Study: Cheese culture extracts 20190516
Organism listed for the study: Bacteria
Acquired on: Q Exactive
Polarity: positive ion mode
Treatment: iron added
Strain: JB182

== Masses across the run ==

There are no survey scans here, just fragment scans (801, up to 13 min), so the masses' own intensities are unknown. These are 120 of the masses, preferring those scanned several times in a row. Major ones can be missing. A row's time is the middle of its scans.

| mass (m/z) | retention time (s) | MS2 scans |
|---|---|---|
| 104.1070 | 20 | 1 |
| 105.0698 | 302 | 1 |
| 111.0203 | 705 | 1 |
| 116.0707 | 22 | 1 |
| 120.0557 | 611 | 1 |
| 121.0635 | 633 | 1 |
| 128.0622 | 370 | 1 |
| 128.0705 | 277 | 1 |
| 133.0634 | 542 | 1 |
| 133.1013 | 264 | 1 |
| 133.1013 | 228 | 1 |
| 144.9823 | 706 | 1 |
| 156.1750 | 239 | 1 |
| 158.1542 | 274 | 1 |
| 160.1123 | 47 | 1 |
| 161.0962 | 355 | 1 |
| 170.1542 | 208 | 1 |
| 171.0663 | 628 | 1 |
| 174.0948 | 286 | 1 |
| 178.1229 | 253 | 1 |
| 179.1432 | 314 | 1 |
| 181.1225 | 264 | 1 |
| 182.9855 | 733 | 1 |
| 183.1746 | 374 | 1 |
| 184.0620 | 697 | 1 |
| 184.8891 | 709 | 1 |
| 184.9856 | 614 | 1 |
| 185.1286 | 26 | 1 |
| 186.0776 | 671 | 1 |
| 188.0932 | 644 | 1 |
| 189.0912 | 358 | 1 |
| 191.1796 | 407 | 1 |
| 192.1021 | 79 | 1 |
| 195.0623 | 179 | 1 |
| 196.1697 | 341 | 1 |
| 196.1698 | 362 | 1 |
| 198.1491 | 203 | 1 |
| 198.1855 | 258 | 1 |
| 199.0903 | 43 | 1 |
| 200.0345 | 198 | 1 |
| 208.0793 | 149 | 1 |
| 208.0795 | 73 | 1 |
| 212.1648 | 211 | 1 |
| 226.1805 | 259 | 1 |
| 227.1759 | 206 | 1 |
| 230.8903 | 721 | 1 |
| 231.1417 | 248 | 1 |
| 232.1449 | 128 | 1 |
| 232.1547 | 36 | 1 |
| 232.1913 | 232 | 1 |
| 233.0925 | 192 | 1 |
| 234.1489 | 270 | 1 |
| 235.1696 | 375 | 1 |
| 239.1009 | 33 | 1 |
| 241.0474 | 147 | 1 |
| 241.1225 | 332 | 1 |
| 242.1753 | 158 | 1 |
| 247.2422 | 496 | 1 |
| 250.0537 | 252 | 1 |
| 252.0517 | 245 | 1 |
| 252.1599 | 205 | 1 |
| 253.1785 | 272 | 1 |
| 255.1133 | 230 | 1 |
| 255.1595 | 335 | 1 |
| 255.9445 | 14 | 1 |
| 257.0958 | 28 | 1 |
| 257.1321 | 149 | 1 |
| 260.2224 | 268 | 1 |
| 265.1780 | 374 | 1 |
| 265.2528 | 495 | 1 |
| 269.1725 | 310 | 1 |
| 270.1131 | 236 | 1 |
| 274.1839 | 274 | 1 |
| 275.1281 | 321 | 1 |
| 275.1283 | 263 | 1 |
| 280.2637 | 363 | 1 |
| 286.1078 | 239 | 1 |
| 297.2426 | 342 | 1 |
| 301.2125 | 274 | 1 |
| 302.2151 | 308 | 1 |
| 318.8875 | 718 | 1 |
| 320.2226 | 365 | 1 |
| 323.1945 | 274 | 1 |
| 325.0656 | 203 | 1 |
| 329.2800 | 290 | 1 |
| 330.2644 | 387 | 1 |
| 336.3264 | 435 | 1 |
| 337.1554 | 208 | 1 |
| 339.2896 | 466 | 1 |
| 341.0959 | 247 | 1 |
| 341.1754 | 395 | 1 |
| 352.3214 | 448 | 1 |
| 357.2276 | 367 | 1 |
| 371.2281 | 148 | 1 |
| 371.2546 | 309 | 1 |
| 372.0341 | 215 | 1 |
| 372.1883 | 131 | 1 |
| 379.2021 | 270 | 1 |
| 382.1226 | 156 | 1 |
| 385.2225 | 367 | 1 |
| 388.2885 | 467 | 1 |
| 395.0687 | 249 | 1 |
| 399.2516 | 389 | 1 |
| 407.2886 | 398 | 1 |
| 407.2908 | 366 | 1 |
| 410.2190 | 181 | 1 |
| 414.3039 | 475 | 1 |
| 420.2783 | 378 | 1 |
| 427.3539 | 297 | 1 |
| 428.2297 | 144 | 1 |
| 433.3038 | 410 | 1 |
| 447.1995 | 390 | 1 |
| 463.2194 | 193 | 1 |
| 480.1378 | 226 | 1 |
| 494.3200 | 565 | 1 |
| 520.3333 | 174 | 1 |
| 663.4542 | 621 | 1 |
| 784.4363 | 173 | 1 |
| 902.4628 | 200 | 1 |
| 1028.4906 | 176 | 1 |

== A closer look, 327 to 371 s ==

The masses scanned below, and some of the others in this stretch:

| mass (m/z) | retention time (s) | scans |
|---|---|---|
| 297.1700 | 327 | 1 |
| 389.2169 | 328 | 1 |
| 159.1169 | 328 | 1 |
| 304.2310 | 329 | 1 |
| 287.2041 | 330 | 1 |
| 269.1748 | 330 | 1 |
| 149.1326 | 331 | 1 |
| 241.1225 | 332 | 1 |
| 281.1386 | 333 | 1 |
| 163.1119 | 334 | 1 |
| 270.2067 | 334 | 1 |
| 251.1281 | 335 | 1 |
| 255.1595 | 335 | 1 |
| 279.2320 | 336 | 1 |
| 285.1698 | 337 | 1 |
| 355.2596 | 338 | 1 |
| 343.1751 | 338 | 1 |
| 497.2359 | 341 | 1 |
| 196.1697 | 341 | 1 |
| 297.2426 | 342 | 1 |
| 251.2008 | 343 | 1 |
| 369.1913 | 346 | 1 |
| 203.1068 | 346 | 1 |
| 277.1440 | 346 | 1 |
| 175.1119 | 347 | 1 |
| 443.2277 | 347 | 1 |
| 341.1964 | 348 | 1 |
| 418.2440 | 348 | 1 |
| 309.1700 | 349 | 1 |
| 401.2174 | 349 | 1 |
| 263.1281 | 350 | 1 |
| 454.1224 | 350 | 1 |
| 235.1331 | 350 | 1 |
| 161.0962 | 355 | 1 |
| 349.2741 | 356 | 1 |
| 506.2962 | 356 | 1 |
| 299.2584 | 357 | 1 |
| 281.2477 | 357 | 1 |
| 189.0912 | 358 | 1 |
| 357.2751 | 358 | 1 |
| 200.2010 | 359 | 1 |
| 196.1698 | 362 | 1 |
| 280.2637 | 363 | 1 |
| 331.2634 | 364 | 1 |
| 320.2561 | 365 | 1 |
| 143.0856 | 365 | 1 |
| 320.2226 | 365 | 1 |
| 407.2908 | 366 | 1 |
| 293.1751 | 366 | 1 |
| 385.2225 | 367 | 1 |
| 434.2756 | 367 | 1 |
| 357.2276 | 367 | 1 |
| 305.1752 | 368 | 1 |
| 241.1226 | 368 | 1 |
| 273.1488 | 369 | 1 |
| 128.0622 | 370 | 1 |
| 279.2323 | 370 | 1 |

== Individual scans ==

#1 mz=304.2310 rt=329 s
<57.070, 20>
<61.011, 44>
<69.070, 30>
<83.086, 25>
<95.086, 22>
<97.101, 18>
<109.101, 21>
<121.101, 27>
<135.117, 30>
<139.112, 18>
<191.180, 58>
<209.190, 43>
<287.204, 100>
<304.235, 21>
Ion formula C16H34NO2S+; adduct and structure open. (p = 0.92).
Fragment ions: 57.070 = C4H9+ | 61.011 = C2H5S+ | 69.070 = C5H9+ | 83.086 = C6H11+ | 95.086 = C7H11+ | 97.101 = C7H13+ | 109.101 = C8H13+ | 121.101 = C9H13+ | 135.117 = C10H15+ | 139.112 = C9H15O+ | 191.180 = C14H23+ | 209.190 = C14H25O+ | 287.204 = C16H31O2S+ loss of NH3

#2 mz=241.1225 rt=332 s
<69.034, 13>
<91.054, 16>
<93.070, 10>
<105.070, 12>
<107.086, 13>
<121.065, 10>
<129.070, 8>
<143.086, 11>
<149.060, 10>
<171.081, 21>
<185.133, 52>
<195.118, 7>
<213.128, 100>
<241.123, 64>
Ion formula C16H17O2+; adduct and structure open. (p = 1.00).
Fragment ions: 69.034 = C4H5O+ loss of C12H12O | 91.054 = C7H7+ loss of C9H10O2 | 93.070 = C7H9+ loss of C9H8O2 | 105.070 = C8H9+ loss of C8H8O2 | 107.086 = C8H11+ loss of C8H6O2 | 121.065 = C8H9O+ loss of C8H8O | 129.070 = C10H9+ loss of C6H8O2 | 143.086 = C11H11+ loss of C5H6O2 | 149.060 = C9H9O2+ loss of C7H8 | 171.081 = C12H11O+ loss of C4H6O | 185.133 = C14H17+ loss of C2O2 | 195.118 = C15H15+ loss of CH2O2 | 213.128 = C15H17O+ loss of CO | 241.123 = C16H17O2+ precursor

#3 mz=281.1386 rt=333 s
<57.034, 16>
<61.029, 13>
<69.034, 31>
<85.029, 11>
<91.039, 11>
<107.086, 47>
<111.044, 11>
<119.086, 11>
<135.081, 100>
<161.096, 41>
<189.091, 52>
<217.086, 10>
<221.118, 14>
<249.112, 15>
Ion formula C15H21O5+; adduct and structure open. (p = 0.99).
Fragment ions: 57.034 = C3H5O+ | 61.029 = C2H5O2+ | 69.034 = C4H5O+ | 85.029 = C4H5O2+ loss of C11H16O3 | 91.039 = C3H7O3+ loss of C12H14O2 | 107.086 = C8H11+ loss of C7H10O5 | 111.044 = C6H7O2+ loss of C9H14O3 | 119.086 = C9H11+ loss of C6H10O5 | 135.081 = C9H11O+ loss of C6H10O4 | 161.096 = C11H13O+ loss of C4H8O4 | 189.091 = C12H13O2+ loss of C3H8O3 | 217.086 = C13H13O3+ | 221.118 = C13H17O3+ loss of C2H4O2 | 249.112 = C14H17O4+ loss of CH4O

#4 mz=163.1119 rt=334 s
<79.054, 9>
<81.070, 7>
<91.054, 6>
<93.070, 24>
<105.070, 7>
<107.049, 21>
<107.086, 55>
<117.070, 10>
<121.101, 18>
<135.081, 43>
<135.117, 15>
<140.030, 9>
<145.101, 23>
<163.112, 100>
Ion formula C11H15O+; adduct and structure open. (p = 1.00).
Fragment ions: 79.054 = C6H7+ loss of C5H8O | 81.070 = C6H9+ loss of C5H6O | 91.054 = C7H7+ loss of C4H8O | 93.070 = C7H9+ loss of C4H6O | 105.070 = C8H9+ loss of C3H6O | 107.049 = C7H7O+ loss of C4H8 | 107.086 = C8H11+ loss of C3H4O | 117.070 = C9H9+ loss of C2H6O | 121.101 = C9H13+ loss of C2H2O | 135.081 = C9H11O+ loss of C2H4 | 135.117 = C10H15+ loss of CO | 145.101 = C11H13+ loss of H2O | 163.112 = C11H15O+ precursor

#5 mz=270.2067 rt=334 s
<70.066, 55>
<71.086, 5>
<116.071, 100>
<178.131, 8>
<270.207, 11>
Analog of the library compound (CCCCCCCCCCCC(=O)N1CCCC1C(=O)O); mass difference -28.0313, -C2H4. So [M+H]+ of C15H27NO3. Reads as C2H4 fewer (chain two carbons shorter).
Fragment ions: 70.066 = C4H8N+ | 71.086 = C5H11+ loss of C10H17NO3 | 116.071 = C5H10NO2+ loss of C10H18O | 270.207 = C15H28NO3+ precursor

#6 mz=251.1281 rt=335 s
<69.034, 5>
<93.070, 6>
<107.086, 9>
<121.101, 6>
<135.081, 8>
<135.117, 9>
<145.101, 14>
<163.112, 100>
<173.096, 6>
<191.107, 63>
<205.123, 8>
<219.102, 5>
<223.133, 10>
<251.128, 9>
Ion formula C14H19O4+; adduct and structure open. (p = 1.00).
Fragment ions: 69.034 = C4H5O+ loss of C10H14O3 | 93.070 = C7H9+ loss of C7H10O4 | 107.086 = C8H11+ loss of C6H8O4 | 121.101 = C9H13+ loss of C5H6O4 | 135.081 = C9H11O+ loss of C5H8O3 | 135.117 = C10H15+ loss of C4H4O4 | 145.101 = C11H13+ loss of C3H6O4 | 163.112 = C11H15O+ loss of C3H4O3 | 173.096 = C12H13O+ loss of C2H6O3 | 191.107 = C12H15O2+ loss of C2H4O2 | 205.123 = C13H17O2+ loss of CH2O2 | 219.102 = C13H15O3+ loss of CH4O | 223.133 = C13H19O3+ loss of CO | 251.128 = C14H19O4+ precursor

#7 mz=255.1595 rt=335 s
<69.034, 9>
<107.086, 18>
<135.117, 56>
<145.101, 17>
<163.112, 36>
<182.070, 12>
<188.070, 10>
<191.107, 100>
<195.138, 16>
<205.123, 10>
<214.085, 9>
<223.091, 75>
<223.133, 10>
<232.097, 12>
Best ion formula, uncertain: C14H23O4+. (p = 0.76).
Fragment ions: 69.034 = C4H5O+ loss of C10H18O3 | 107.086 = C8H11+ loss of C6H12O4 | 135.117 = C10H15+ loss of C4H8O4 | 145.101 = C11H13+ | 163.112 = C11H15O+ loss of C3H8O3 | 191.107 = C12H15O2+ | 195.138 = C12H19O2+ loss of C2H4O2 | 205.123 = C13H17O2+ | 223.133 = C13H19O3+ loss of CH4O
Possible structures for C14H22O4 [M+H]+ (probability): dimethyl 2-cyclohexyl-4-methylidenepentanedioate, C=C(CC(C(=O)OC)C1CCCCC1)C(=O)OC (0.06) | dimethyl 2-non-4-ynylpropanedioate, CCCCC#CCCCC(C(=O)OC)C(=O)OC (0.06) | ethyl 7-(3-hydroxy-5-oxocyclopenten-1-yl)heptanoate, CCOC(=O)CCCCCCC1=CC(O)CC1=O (0.03) | something else (0.85)

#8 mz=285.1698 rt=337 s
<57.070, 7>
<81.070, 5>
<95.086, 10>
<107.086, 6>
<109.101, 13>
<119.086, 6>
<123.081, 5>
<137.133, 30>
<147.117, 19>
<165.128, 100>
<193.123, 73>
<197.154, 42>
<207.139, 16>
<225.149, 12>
Likely formula C15H24O5 ([M+H]+, ion C15H25O5+). (p = 0.90).
Fragment ions: 57.070 = C4H9+ | 81.070 = C6H9+ | 95.086 = C7H11+ loss of C8H14O5 | 107.086 = C8H11+ loss of C7H14O5 | 109.101 = C8H13+ loss of C7H12O5 | 119.086 = C9H11+ loss of C6H14O5 | 123.081 = C8H11O+ loss of C7H14O4 | 137.133 = C10H17+ loss of C5H8O5 | 147.117 = C11H15+ loss of C4H10O5 | 165.128 = C11H17O+ loss of C4H8O4 | 193.123 = C12H17O2+ loss of C3H8O3 | 197.154 = C12H21O2+ loss of C3H4O3 | 207.139 = C13H19O2+ loss of C2H6O3 | 225.149 = C13H21O3+ loss of C2H4O2

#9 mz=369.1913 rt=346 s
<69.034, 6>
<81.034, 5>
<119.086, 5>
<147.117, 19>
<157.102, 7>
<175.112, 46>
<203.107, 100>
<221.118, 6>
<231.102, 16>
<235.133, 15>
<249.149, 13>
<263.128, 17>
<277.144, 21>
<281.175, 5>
Likely formula C19H28O7 ([M+H]+, ion C19H29O7+). (p = 0.95).
Fragment ions: 69.034 = C4H5O+ | 81.034 = C5H5O+ | 119.086 = C9H11+ | 147.117 = C11H15+ | 157.102 = C12H13+ | 175.112 = C12H15O+ loss of C7H14O6 | 203.107 = C13H15O2+ loss of C6H14O5 | 221.118 = C13H17O3+ loss of C6H12O4 | 235.133 = C14H19O3+ loss of C5H10O4 | 249.149 = C15H21O3+ loss of C4H8O4 | 263.128 = C15H19O4+ loss of C4H10O3 | 277.144 = C16H21O4+ loss of C3H8O3 | 281.175 = C16H25O4+ loss of C3H4O3

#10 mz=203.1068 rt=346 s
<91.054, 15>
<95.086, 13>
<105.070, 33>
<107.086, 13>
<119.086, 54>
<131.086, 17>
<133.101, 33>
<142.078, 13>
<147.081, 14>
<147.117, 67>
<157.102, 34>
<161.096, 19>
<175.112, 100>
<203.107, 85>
Ion formula C13H15O2+; adduct and structure open. (p = 1.00).
Fragment ions: 91.054 = C7H7+ loss of C6H8O2 | 95.086 = C7H11+ loss of C6H4O2 | 105.070 = C8H9+ loss of C5H6O2 | 107.086 = C8H11+ loss of C5H4O2 | 119.086 = C9H11+ loss of C4H4O2 | 131.086 = C10H11+ loss of C3H4O2 | 133.101 = C10H13+ loss of C3H2O2 | 142.078 = C11H10+• | 147.081 = C10H11O+ loss of C3H4O | 147.117 = C11H15+ loss of C2O2 | 157.102 = C12H13+ loss of CH2O2 | 161.096 = C11H13O+ loss of C2H2O | 175.112 = C12H15O+ loss of CO | 203.107 = C13H15O2+ precursor

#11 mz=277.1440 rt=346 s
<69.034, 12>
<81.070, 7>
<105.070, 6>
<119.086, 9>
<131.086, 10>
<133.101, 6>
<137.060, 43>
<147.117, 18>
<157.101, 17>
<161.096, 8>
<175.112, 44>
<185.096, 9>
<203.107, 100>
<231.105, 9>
Ion formula C16H21O4+; adduct and structure open. (p = 0.97).
Fragment ions: 69.034 = C4H5O+ | 81.070 = C6H9+ loss of C10H12O4 | 105.070 = C8H9+ loss of C8H12O4 | 119.086 = C9H11+ loss of C7H10O4 | 131.086 = C10H11+ loss of C6H10O4 | 133.101 = C10H13+ loss of C6H8O4 | 137.060 = C8H9O2+ loss of C8H12O2 | 147.117 = C11H15+ loss of C5H6O4 | 157.101 = C12H13+ loss of C4H8O4 | 161.096 = C11H13O+ loss of C5H8O3 | 175.112 = C12H15O+ loss of C4H6O3 | 185.096 = C13H13O+ loss of C3H8O3 | 203.107 = C13H15O2+ loss of C3H6O2

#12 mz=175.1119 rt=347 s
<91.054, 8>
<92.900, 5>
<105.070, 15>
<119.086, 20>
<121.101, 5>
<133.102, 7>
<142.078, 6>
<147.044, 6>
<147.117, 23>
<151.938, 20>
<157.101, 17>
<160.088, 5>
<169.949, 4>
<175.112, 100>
Ion formula C12H15O+; adduct and structure open. (p = 0.99).
Fragment ions: 91.054 = C7H7+ loss of C5H8O | 105.070 = C8H9+ loss of C4H6O | 119.086 = C9H11+ loss of C3H4O | 121.101 = C9H13+ loss of C3H2O | 133.102 = C10H13+ loss of C2H2O | 142.078 = C11H10+• | 147.117 = C11H15+ loss of CO | 157.101 = C12H13+ loss of H2O | 160.088 = C11H12O+• | 175.112 = C12H15O+ precursor

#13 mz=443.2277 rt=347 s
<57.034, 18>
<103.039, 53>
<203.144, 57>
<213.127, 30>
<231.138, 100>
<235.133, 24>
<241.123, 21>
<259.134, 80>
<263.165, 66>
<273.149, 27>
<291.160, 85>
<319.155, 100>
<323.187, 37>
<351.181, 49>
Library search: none. No formula scored well. Mass differences fit C6H12O6 to 263.165. Low-mass fragments fit 103.039 C4H7O3+, 57.034 C3H5O+.

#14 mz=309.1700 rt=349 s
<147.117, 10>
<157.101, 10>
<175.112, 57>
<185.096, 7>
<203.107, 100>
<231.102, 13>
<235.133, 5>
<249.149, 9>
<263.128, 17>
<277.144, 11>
Likely formula C17H24O5 ([M+H]+, ion C17H25O5+). (p = 0.88).
Fragment ions: 147.117 = C11H15+ loss of C6H10O5 | 157.101 = C12H13+ loss of C5H12O5 | 175.112 = C12H15O+ loss of C5H10O4 | 203.107 = C13H15O2+ loss of C4H10O3 | 231.102 = C14H15O3+ | 235.133 = C14H19O3+ loss of C3H6O2 | 249.149 = C15H21O3+ loss of C2H4O2 | 263.128 = C15H19O4+ loss of C2H6O | 277.144 = C16H21O4+ loss of CH4O

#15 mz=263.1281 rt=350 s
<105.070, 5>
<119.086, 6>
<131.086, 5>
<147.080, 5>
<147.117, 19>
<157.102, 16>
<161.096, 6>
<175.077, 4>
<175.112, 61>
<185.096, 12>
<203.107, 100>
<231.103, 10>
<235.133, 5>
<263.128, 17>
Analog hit: Genipin | COC(=O)C1=COC(O)C2C(CO)=CCC12 | [M+H-H2O]+ | delta +54.0470 | +C4H6. That gives C15H19O4+. The link is tentative.
Fragment ions: 105.070 = C8H9+ loss of C7H10O4 | 147.117 = C11H15+ loss of C4H4O4 | 157.102 = C12H13+ loss of C3H6O4 | 161.096 = C11H13O+ loss of C4H6O3 | 175.112 = C12H15O+ loss of C3H4O3 | 185.096 = C13H13O+ loss of C2H6O3 | 203.107 = C13H15O2+ loss of C2H4O2 | 231.103 = C14H15O3+ loss of CH4O | 235.133 = C14H19O3+ loss of CO | 263.128 = C15H19O4+ precursor

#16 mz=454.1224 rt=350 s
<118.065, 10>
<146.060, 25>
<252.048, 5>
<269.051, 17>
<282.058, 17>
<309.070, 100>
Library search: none. Candidate ion formulas, none certain: C26H20N3O3S+, score 0.80. Top candidate: [M+H]+ of C26H19N3O3S. Assuming C26H20N3O3S+: fragment formulas: 282.058 C16H12NO2S+, 252.048 C15H10NOS+, 146.060 C9H8NO+, 118.065 C8H8N+.

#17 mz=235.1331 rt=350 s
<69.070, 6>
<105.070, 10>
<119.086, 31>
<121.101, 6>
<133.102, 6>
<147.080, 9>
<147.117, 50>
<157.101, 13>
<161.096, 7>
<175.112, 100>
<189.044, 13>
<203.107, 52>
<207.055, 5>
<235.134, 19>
Ion formula C14H19O3+; adduct and structure open. (p = 0.99).
Fragment ions: 69.070 = C5H9+ loss of C9H10O3 | 105.070 = C8H9+ loss of C6H10O3 | 119.086 = C9H11+ loss of C5H8O3 | 121.101 = C9H13+ loss of C5H6O3 | 133.102 = C10H13+ loss of C4H6O3 | 147.080 = C10H11O+ loss of C4H8O2 | 147.117 = C11H15+ loss of C3H4O3 | 157.101 = C12H13+ loss of C2H6O3 | 161.096 = C11H13O+ loss of C3H6O2 | 175.112 = C12H15O+ loss of C2H4O2 | 203.107 = C13H15O2+ loss of CH4O | 235.134 = C14H19O3+ precursor
Possible structures for C14H18O3 [M+H]+ (probability): COC(=O)C1=CC(=O)C2(C)CCC=C(C)C2C1 (0.06) | COC(=O)C12C=C(C)C(C)(CCC1=O)C21CC1 (0.05) | COC(=O)C1(C)CC2CC(=O)C34CCCC23C14 (0.04) | something else (0.85)

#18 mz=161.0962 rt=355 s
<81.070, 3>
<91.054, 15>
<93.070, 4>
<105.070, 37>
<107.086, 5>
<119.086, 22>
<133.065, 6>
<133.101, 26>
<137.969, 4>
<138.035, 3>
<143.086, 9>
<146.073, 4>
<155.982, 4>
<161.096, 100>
Ion formula C11H13O+; adduct and structure open. (p = 1.00).
Fragment ions: 81.070 = C6H9+ loss of C5H4O | 91.054 = C7H7+ loss of C4H6O | 93.070 = C7H9+ loss of C4H4O | 105.070 = C8H9+ loss of C3H4O | 107.086 = C8H11+ loss of C3H2O | 119.086 = C9H11+ loss of C2H2O | 133.065 = C9H9O+ loss of C2H4 | 133.101 = C10H13+ loss of CO | 143.086 = C11H11+ loss of H2O | 146.073 = C10H10O+• | 161.096 = C11H13O+ precursor

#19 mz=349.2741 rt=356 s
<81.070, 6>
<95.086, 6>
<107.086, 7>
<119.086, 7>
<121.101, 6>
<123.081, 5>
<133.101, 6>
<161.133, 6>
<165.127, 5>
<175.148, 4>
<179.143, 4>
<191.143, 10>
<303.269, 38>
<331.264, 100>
Ion formula C22H37O3+; adduct and structure open. (p = 1.00).
Fragment ions: 81.070 = C6H9+ | 95.086 = C7H11+ | 107.086 = C8H11+ | 119.086 = C9H11+ | 121.101 = C9H13+ | 123.081 = C8H11O+ | 133.101 = C10H13+ | 161.133 = C12H17+ loss of C10H20O3 | 165.127 = C11H17O+ loss of C11H20O2 | 175.148 = C13H19+ loss of C9H18O3 | 179.143 = C12H19O+ loss of C10H18O2 | 191.143 = C13H19O+ loss of C9H18O2 | 303.269 = C21H35O+ loss of CH2O2 | 331.264 = C22H35O2+ loss of H2O
Possible structures for C22H36O3 [M+H]+ (probability): CC=Cc1oc(CCCCCCCCCCCCC(=O)O)c(C)c1C (in silico) (0.06) | CCCC=Cc1oc(CCCCCCCCCCC(=O)O)c(C)c1C (0.06) | something else (0.88)

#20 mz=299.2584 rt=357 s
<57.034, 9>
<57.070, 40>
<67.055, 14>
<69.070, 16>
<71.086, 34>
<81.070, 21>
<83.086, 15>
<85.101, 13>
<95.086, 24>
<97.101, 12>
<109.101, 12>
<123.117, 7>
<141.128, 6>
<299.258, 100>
Ion formula C18H35O3+; adduct and structure open. (p = 1.00).
Fragment ions: 57.034 = C3H5O+ | 57.070 = C4H9+ | 67.055 = C5H7+ | 69.070 = C5H9+ | 71.086 = C5H11+ | 81.070 = C6H9+ | 83.086 = C6H11+ | 85.101 = C6H13+ | 95.086 = C7H11+ | 97.101 = C7H13+ | 109.101 = C8H13+ loss of C10H22O3 | 123.117 = C9H15+ loss of C9H20O3 | 141.128 = C9H17O+ loss of C9H18O2 | 299.258 = C18H35O3+ precursor

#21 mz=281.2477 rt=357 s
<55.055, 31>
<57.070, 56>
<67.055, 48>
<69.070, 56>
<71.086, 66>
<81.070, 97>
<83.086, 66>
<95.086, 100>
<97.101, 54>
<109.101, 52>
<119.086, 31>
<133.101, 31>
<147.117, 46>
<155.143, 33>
Ion formula C18H33O2+; adduct and structure open. (p = 1.00).
Fragment ions: 55.055 = C4H7+ | 57.070 = C4H9+ | 67.055 = C5H7+ | 69.070 = C5H9+ | 71.086 = C5H11+ | 81.070 = C6H9+ | 83.086 = C6H11+ loss of C12H22O2 | 95.086 = C7H11+ loss of C11H22O2 | 97.101 = C7H13+ loss of C11H20O2 | 109.101 = C8H13+ loss of C10H20O2 | 119.086 = C9H11+ | 133.101 = C10H13+ | 147.117 = C11H15+ | 155.143 = C10H19O+ loss of C8H14O

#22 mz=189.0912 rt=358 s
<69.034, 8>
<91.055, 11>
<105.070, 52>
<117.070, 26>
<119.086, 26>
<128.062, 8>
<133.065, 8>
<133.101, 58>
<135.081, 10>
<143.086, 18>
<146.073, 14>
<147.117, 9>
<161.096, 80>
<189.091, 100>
Ion formula C12H13O2+; adduct and structure open. (p = 1.00).
Fragment ions: 69.034 = C4H5O+ loss of C8H8O | 91.055 = C7H7+ loss of C5H6O2 | 105.070 = C8H9+ loss of C4H4O2 | 117.070 = C9H9+ loss of C3H4O2 | 119.086 = C9H11+ loss of C3H2O2 | 128.062 = C10H8+• | 133.065 = C9H9O+ loss of C3H4O | 133.101 = C10H13+ loss of C2O2 | 135.081 = C9H11O+ loss of C3H2O | 143.086 = C11H11+ loss of CH2O2 | 146.073 = C10H10O+• | 161.096 = C11H13O+ loss of CO | 189.091 = C12H13O2+ precursor

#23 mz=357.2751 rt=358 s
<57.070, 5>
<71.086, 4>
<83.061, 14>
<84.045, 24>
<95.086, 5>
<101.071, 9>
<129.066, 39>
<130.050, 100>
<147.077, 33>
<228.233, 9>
Gln-C14:0, C19H36N2O4, [M+H]+, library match (level 2). SMILES CCCCCCCCCCCCCC(=O)NC(CCC(N)=O)C(=O)O Branching and double-bond position are not determined by this spectrum.
Fragment ions: 83.061 = C4H7N2+ | 84.045 = C4H6NO+ | 95.086 = C7H11+ | 101.071 = C4H9N2O+ | 129.066 = C5H9N2O2+ | 130.050 = C5H8NO3+ | 147.077 = C5H11N2O3+ | 228.233 = C14H30NO+ loss of C5H7NO3

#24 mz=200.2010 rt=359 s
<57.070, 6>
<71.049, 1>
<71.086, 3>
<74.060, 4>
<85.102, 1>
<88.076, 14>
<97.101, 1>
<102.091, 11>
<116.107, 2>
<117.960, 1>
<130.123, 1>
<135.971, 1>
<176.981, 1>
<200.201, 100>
Likely formula C12H25NO ([M+H]+, ion C12H26NO+). (p = 0.97).
Fragment ions: 57.070 = C4H9+ loss of C8H17NO | 71.049 = C4H7O+ loss of C8H19N | 71.086 = C5H11+ loss of C7H15NO | 74.060 = C3H8NO+ loss of C9H18 | 85.102 = C6H13+ loss of C6H13NO | 88.076 = C4H10NO+ loss of C8H16 | 97.101 = C7H13+ loss of C5H13NO | 102.091 = C5H12NO+ loss of C7H14 | 116.107 = C6H14NO+ loss of C6H12 | 130.123 = C7H16NO+ loss of C5H10 | 200.201 = C12H26NO+ precursor
Possible structures for C12H25NO [M+H]+ (probability): Dodecanamide, CCCCCCCCCCCC(N)=O (0.38) | N,N-Dimethyldecanamide, CCCCCCCCCC(=O)N(C)C (0.06) | something else (0.56)

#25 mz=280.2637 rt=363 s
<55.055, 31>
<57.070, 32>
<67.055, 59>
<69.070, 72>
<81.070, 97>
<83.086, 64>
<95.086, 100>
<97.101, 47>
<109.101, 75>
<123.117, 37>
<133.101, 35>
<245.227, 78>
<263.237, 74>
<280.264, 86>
Ion formula C18H34NO+; adduct and structure open. (p = 1.00).
Fragment ions: 55.055 = C4H7+ | 57.070 = C4H9+ | 67.055 = C5H7+ | 69.070 = C5H9+ | 81.070 = C6H9+ loss of C12H25NO | 83.086 = C6H11+ loss of C12H23NO | 95.086 = C7H11+ loss of C11H23NO | 97.101 = C7H13+ loss of C11H21NO | 109.101 = C8H13+ loss of C10H21NO | 123.117 = C9H15+ loss of C9H19NO | 133.101 = C10H13+ | 245.227 = C18H29+ loss of H2O + NH3 | 263.237 = C18H31O+ loss of NH3 | 280.264 = C18H34NO+ precursor

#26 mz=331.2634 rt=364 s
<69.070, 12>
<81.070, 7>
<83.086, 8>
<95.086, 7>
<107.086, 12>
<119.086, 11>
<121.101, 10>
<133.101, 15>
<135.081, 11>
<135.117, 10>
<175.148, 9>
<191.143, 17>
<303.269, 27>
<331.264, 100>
Ion formula C22H35O2+; adduct and structure open. (p = 1.00).
Fragment ions: 69.070 = C5H9+ | 81.070 = C6H9+ | 83.086 = C6H11+ | 95.086 = C7H11+ | 107.086 = C8H11+ | 119.086 = C9H11+ | 121.101 = C9H13+ | 133.101 = C10H13+ loss of C12H22O2 | 135.081 = C9H11O+ loss of C13H24O | 135.117 = C10H15+ loss of C12H20O2 | 175.148 = C13H19+ loss of C9H16O2 | 191.143 = C13H19O+ loss of C9H16O | 303.269 = C21H35O+ loss of CO | 331.264 = C22H35O2+ precursor

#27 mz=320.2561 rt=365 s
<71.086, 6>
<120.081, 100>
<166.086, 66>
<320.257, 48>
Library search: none. No formula scored well. Low-mass fragments fit 120.081 C8H10N+, 71.086 C5H11+.

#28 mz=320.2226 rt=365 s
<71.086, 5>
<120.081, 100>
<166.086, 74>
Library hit: Phe-C10:0; C19H29NO3; [M+H]+; C(CCCCC)CCCC(=O)NC(Cc1ccccc1)C(=O)O.
Fragment ions: 71.086 = C5H11+ | 120.081 = C8H10N+ phenylalanine immonium | 166.086 = C9H12NO2+ loss of C10H18O

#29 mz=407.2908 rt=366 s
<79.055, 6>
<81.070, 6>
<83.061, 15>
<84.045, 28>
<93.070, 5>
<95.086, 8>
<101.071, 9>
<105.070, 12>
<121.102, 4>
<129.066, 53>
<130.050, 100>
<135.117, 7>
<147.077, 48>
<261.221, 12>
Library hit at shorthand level: FA 18:3 amide of glutamine | C23H38N2O4 | [M+H]+.
Fragment ions: 79.055 = C6H7+ | 81.070 = C6H9+ | 83.061 = C4H7N2+ | 84.045 = C4H6NO+ | 93.070 = C7H9+ | 95.086 = C7H11+ | 101.071 = C4H9N2O+ | 105.070 = C8H9+ | 121.102 = C9H13+ | 129.066 = C5H9N2O2+ | 130.050 = C5H8NO3+ | 135.117 = C10H15+ | 147.077 = C5H11N2O3+ | 261.221 = C18H29O+ loss of C5H10N2O3

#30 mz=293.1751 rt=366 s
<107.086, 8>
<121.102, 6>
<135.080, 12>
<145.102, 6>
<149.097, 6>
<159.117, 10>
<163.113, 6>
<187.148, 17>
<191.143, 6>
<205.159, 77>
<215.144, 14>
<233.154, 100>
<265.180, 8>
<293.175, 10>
Ion formula C17H25O4+; adduct and structure open. (p = 0.99).
Fragment ions: 107.086 = C8H11+ loss of C9H14O4 | 121.102 = C9H13+ loss of C8H12O4 | 135.080 = C9H11O+ loss of C8H14O3 | 145.102 = C11H13+ loss of C6H12O4 | 149.097 = C10H13O+ loss of C7H12O3 | 159.117 = C12H15+ loss of C5H10O4 | 163.113 = C11H15O+ loss of C6H10O3 | 187.148 = C14H19+ loss of C3H6O4 | 191.143 = C13H19O+ loss of C4H6O3 | 205.159 = C14H21O+ loss of C3H4O3 | 215.144 = C15H19O+ loss of C2H6O3 | 233.154 = C15H21O2+ loss of C2H4O2 | 265.180 = C16H25O3+ loss of CO | 293.175 = C17H25O4+ precursor

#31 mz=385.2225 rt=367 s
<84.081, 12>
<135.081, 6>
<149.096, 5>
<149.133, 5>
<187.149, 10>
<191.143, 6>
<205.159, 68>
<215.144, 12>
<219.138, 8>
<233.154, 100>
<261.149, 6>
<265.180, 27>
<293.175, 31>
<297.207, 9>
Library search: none. No formula scored well. Mass differences fit C6H12O6 to 205.159. Low-mass fragments fit 135.081 C9H11O+, 84.081 C5H10N+.

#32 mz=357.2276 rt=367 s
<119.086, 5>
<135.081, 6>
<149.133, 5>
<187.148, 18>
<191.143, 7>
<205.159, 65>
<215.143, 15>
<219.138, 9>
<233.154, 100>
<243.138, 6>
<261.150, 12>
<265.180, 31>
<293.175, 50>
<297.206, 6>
Likely formula C19H32O6 ([M+H]+, ion C19H33O6+). (p = 0.98).
Fragment ions: 119.086 = C9H11+ | 135.081 = C9H11O+ | 149.133 = C11H17+ | 187.148 = C14H19+ | 191.143 = C13H19O+ loss of C6H14O5 | 205.159 = C14H21O+ loss of C5H12O5 | 243.138 = C16H19O2+ | 261.150 = C16H21O3+ | 265.180 = C16H25O3+ loss of C3H8O3 | 293.175 = C17H25O4+ | 297.206 = C17H29O4+ loss of C2H4O2

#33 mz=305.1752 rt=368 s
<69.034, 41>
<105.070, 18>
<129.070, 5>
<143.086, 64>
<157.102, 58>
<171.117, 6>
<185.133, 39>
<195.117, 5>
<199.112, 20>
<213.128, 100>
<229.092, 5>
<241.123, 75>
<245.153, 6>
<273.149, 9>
Ion formula C18H25O4+; adduct and structure open. (p = 0.99).
Fragment ions: 69.034 = C4H5O+ | 105.070 = C8H9+ | 129.070 = C10H9+ loss of C8H16O4 | 143.086 = C11H11+ loss of C7H14O4 | 157.102 = C12H13+ loss of C6H12O4 | 171.117 = C13H15+ loss of C5H10O4 | 185.133 = C14H17+ loss of C4H8O4 | 195.117 = C15H15+ | 199.112 = C14H15O+ loss of C4H10O3 | 213.128 = C15H17O+ loss of C3H8O3 | 241.123 = C16H17O2+ | 273.149 = C17H21O3+ loss of CH4O

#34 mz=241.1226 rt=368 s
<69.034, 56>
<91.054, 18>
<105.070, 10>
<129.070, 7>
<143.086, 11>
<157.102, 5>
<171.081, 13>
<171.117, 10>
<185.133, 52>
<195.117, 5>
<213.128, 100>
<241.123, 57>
Ion formula C16H17O2+; adduct and structure open. (p = 1.00).
Fragment ions: 69.034 = C4H5O+ loss of C12H12O | 91.054 = C7H7+ loss of C9H10O2 | 105.070 = C8H9+ loss of C8H8O2 | 129.070 = C10H9+ loss of C6H8O2 | 143.086 = C11H11+ loss of C5H6O2 | 157.102 = C12H13+ loss of C4H4O2 | 171.081 = C12H11O+ loss of C4H6O | 171.117 = C13H15+ loss of C3H2O2 | 185.133 = C14H17+ loss of C2O2 | 195.117 = C15H15+ loss of CH2O2 | 213.128 = C15H17O+ loss of CO | 241.123 = C16H17O2+ precursor

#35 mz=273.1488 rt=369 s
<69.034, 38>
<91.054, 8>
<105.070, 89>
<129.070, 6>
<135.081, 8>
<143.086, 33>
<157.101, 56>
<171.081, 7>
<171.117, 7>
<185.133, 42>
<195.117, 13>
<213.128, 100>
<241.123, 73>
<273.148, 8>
Ion formula C17H21O3+; adduct and structure open. (p = 0.99).
Fragment ions: 69.034 = C4H5O+ | 91.054 = C7H7+ loss of C10H14O3 | 105.070 = C8H9+ loss of C9H12O3 | 129.070 = C10H9+ loss of C7H12O3 | 135.081 = C9H11O+ loss of C8H10O2 | 143.086 = C11H11+ loss of C6H10O3 | 157.101 = C12H13+ loss of C5H8O3 | 171.081 = C12H11O+ loss of C5H10O2 | 171.117 = C13H15+ loss of C4H6O3 | 185.133 = C14H17+ loss of C3H4O3 | 195.117 = C15H15+ loss of C2H6O3 | 213.128 = C15H17O+ loss of C2H4O2 | 241.123 = C16H17O2+ loss of CH4O | 273.148 = C17H21O3+ precursor

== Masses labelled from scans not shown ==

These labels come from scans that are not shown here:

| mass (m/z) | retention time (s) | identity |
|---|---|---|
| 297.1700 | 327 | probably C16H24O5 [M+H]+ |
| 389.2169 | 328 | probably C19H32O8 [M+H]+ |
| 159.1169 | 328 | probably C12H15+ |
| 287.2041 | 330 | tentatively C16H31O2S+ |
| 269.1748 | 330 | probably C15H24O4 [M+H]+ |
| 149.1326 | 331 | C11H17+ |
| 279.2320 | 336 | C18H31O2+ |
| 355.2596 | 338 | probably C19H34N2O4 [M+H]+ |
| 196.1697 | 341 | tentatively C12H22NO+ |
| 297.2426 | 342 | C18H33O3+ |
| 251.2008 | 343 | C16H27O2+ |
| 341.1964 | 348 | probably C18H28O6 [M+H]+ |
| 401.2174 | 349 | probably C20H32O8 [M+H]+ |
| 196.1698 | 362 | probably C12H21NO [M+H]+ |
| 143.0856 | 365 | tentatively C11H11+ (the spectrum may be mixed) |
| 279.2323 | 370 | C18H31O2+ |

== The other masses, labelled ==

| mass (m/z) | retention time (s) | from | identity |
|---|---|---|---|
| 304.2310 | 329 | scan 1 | C16H34NO2S+ |
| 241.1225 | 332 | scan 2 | C16H17O2+ |
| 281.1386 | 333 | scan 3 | C15H21O5+ |
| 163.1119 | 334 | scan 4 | C11H15O+ |
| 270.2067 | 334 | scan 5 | probably C15H27NO3 [M+H]+ |
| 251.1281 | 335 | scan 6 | C14H19O4+ |
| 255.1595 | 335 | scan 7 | tentatively C14H23O4+ |
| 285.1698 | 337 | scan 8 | probably C15H24O5 [M+H]+ |
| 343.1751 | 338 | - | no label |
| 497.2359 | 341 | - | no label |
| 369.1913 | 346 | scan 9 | probably C19H28O7 [M+H]+ |
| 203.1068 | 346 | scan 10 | C13H15O2+ |
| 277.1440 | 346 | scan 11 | C16H21O4+ |
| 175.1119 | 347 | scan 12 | C12H15O+ |
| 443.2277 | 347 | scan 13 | no label |
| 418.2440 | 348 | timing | probably [M+NH4]+ of the molecule that gives 401.2174 (C20H32O8) |
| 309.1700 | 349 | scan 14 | probably C17H24O5 [M+H]+ |
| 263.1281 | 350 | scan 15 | C15H19O4+ |
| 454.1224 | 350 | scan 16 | no label |
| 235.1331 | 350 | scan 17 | C14H19O3+ |
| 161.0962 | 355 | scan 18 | C11H13O+ |
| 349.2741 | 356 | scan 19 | C22H37O3+ |
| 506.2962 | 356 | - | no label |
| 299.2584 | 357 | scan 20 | C18H35O3+ |
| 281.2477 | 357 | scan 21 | C18H33O2+ |
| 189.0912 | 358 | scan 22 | C12H13O2+ |
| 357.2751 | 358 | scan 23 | putatively Gln-C14:0 or an isomer, C19H36N2O4 [M+H]+ |
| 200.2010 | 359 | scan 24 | probably C12H25NO [M+H]+ |
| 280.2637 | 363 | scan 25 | C18H34NO+ |
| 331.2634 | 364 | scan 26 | C22H35O2+ |
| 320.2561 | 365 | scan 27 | no label |
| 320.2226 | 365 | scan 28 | putatively Phe-C10:0, C19H29NO3 [M+H]+ |
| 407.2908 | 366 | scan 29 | putatively FA 18:3 amide of glutamine, C23H38N2O4 [M+H]+ |
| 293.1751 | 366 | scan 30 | C17H25O4+ |
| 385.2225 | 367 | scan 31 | no label |
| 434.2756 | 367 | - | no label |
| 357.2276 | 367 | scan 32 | probably C19H32O6 [M+H]+ |
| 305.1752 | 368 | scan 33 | C18H25O4+ |
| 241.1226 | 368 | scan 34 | C16H17O2+ |
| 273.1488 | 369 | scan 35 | C17H21O3+ |
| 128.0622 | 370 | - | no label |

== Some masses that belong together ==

- At 349 s, 2 masses probably come from one molecule, C20H32O8: 401.2174 [M+H]+ and 418.2440 [M+NH4]+.